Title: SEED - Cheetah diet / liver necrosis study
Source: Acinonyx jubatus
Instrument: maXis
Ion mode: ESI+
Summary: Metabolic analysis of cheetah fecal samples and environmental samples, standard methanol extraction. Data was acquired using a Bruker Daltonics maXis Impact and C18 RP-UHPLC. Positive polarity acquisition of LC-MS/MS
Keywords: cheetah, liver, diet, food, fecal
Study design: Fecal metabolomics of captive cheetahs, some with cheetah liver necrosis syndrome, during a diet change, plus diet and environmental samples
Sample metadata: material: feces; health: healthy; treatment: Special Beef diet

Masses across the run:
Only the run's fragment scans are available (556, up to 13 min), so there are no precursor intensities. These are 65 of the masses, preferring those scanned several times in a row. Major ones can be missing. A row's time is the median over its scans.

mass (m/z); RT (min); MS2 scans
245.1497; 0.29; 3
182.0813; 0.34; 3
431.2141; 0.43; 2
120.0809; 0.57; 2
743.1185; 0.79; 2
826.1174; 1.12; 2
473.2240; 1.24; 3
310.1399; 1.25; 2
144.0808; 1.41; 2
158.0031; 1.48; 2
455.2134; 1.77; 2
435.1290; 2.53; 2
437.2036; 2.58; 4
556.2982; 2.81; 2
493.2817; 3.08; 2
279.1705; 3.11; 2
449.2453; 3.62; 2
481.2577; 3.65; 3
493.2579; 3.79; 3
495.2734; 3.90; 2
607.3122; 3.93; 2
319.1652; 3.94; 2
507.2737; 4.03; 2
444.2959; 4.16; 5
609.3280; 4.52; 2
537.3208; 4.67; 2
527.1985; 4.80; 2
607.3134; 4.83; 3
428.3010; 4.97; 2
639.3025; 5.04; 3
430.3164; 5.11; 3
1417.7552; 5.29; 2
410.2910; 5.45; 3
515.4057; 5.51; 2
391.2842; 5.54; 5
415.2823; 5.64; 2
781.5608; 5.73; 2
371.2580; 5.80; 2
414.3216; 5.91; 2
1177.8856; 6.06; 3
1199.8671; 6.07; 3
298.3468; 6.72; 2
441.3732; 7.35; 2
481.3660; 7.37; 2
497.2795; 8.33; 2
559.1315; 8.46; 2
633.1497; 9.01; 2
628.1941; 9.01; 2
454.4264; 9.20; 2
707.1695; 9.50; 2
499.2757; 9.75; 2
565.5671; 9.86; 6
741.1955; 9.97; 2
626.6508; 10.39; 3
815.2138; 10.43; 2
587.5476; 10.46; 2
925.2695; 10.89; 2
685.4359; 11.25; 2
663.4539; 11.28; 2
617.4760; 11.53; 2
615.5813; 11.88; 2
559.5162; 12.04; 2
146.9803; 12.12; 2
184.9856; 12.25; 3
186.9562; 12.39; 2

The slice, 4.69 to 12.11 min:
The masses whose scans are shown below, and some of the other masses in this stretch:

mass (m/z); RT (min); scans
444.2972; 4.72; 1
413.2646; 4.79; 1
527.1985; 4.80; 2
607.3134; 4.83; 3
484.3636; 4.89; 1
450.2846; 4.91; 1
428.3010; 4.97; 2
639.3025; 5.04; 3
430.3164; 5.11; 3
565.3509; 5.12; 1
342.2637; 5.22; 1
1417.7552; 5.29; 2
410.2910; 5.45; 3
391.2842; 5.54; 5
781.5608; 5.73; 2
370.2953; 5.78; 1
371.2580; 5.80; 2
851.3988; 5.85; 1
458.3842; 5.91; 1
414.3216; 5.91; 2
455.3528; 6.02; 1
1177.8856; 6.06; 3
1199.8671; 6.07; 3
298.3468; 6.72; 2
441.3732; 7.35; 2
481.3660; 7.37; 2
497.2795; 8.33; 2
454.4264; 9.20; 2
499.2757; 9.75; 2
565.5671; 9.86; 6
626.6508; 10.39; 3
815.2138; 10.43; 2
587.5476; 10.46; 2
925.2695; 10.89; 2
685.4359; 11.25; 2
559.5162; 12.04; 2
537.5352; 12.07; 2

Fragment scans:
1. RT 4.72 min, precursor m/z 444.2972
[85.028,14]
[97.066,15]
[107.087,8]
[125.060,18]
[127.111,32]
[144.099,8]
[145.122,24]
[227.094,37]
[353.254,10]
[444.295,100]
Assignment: Fragments with one fitting formula: 125.060 C7H9O2+. No formula scored well. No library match.

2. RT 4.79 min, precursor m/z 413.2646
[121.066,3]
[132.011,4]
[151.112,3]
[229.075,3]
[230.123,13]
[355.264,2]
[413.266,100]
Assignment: Ion formula probably C24H38NaO4+. This scan alone may not settle the call.

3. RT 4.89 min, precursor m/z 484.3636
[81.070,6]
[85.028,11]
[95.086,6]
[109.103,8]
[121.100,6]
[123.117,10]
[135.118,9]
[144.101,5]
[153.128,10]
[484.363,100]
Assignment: Level 3: CAR 20:2;O2 | C27H49NO6 | [M+H]+. The places of the oxygens and of any double bond are not determined.
Peak assignments: 81.070: C6H9+; 85.028: C4H5O2+; 95.086: C7H11+; 123.117: C9H15+; 144.101: C7H14NO2+; 153.128: C10H17O+; 484.363: precursor

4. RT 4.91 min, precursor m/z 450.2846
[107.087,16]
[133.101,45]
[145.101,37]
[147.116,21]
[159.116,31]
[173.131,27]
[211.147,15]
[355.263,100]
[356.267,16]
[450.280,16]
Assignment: Ion formula C25H40NO6+; adduct and structure open. Estimated probability 0.91.
Peak assignments: 133.101: C10H13+; 145.101: C11H13+; 147.116: C11H15+; 159.116: C12H15+; 355.263: C24H35O2+ (loss of CH5NO4)

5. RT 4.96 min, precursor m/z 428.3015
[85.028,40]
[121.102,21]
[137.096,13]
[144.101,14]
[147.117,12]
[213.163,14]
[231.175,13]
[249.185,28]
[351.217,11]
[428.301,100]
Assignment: Lipid: CAR 16:2;O2 (C23H41NO6, [M+H]+).
Peak assignments: 85.028: C4H5O2+; 121.102: C9H13+; 137.096: C9H13O+; 144.101: C7H14NO2+; 147.117: C11H15+; 231.175: C16H23O+; 249.185: C16H25O2+; 351.217: C20H31O5+; 428.301: precursor

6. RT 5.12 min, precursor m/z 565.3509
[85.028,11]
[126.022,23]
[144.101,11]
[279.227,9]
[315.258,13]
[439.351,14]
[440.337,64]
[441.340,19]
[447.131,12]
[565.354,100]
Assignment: Likely formula C27H52N2O8S ([M+H]+, ion C27H53N2O8S+). Estimated probability 0.95. Likely class: Fatty Acyls.
Peak assignments: 85.028: C4H5O2+; 126.022: C2H8NO3S+; 144.101: C7H14NO2+; 279.227: C13H31N2O4+; 440.337: C25H46NO5+; 565.354: precursor
Chance of each structure for C27H52N2O8S [M+H]+: 22% C[N+](C)(C)CC(CC(=O)[O-])OC(=O)CCCCCCCCCCCCCCCCC(=O)NCCS(=O)(=O)O (in silico); 78% none of these

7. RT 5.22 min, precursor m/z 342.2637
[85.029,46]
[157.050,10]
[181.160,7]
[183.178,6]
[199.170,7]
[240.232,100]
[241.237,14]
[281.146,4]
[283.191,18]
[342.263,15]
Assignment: Ion formula C19H36NO4+; adduct and structure open. Estimated probability 1.00. Likely class: Fatty Acyls.
Peak assignments: 85.029: C4H5O2+; 157.050: C7H9O4+; 199.170: C12H23O2+; 240.232: C15H30NO+; 283.191: C16H27O4+ (loss of C3H9N); 342.263: precursor

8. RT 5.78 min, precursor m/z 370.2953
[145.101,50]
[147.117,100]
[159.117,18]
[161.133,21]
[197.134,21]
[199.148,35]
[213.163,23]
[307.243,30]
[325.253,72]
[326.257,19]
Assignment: Ion formula C21H40NO4+; adduct and structure open. Estimated probability 0.94.
Peak assignments: 145.101: C11H13+; 147.117: C11H15+; 159.117: C12H15+; 161.133: C12H17+; 199.148: C15H19+

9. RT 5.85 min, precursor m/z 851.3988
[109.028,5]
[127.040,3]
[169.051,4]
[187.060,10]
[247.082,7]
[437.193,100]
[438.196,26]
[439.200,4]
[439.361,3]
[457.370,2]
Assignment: Ion formula C48H60NaO12+; adduct and structure open. Estimated probability 0.90. Likely class: Steroids and steroid derivatives.
Peak assignments: 109.028: C6H5O2+; 187.060: C8H11O5+; 247.082: C10H15O7+; 437.193: C24H30NaO6+

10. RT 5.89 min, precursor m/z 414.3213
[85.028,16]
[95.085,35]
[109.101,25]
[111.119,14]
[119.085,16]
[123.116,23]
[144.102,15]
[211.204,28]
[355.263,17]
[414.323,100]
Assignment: Level 3: CAR 16:1;O | C23H43NO5 | [M+H]+. The places of the oxygens and of any double bond are not determined.
Peak assignments: 85.028: C4H5O2+; 95.085: C7H11+; 109.101: C8H13+; 123.116: C9H15+; 144.102: C7H14NO2+; 414.323: precursor

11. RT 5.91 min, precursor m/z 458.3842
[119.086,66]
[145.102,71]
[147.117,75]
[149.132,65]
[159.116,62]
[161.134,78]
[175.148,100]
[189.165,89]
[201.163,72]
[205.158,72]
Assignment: Fragments with one fitting formula: 149.132 C11H17+, 147.117 C11H15+, 145.102 C11H13+, 119.086 C9H11+. No formula scored well. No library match.

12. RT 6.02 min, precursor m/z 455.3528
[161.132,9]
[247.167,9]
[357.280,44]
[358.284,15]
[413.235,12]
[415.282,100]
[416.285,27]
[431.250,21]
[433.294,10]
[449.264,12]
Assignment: Fragments with one fitting formula: 161.132 C12H17+. No formula scored well. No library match.

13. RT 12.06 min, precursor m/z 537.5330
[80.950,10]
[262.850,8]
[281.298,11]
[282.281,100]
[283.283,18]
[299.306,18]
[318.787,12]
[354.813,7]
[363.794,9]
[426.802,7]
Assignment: Ion formula probably C34H69N2O2+. This scan alone may not settle the call.

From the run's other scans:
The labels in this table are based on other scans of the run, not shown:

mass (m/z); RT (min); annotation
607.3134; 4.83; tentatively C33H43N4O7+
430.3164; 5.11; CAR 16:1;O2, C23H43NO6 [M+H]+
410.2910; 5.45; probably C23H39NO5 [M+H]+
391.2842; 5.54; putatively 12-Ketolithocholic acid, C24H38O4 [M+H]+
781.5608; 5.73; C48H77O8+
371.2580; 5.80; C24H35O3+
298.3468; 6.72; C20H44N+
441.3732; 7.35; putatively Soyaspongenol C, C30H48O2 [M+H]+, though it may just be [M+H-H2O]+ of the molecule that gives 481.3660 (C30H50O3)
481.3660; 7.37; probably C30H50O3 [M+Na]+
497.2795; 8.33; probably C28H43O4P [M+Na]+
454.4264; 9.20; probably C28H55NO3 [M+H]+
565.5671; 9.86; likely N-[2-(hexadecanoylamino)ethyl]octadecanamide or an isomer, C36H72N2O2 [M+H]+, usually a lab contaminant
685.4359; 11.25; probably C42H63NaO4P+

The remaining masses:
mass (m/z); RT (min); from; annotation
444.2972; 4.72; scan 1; not assigned
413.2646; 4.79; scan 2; tentatively C24H38NaO4+
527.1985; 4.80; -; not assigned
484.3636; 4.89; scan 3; CAR 20:2;O2, C27H49NO6 [M+H]+
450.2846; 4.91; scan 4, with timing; C25H40NO6+, though it may just be [M+Na]+ of the molecule that gives 428.3010 (CAR 16:2;O2)
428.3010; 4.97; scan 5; CAR 16:2;O2, C23H41NO6 [M+H]+
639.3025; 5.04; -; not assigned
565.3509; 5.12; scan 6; probably C27H52N2O8S [M+H]+
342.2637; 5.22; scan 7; C19H36NO4+
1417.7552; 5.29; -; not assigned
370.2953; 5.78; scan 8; C21H40NO4+
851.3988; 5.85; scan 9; C48H60NaO12+
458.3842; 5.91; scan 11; not assigned
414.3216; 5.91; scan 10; CAR 16:1;O, C23H43NO5 [M+H]+
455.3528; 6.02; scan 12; not assigned
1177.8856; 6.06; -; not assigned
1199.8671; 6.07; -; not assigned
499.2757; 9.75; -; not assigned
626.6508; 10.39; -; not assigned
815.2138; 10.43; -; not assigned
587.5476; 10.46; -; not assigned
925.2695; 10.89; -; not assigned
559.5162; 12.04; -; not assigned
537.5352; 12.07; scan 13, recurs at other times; tentatively C34H69N2O2+ (perhaps background, or a peak's tail)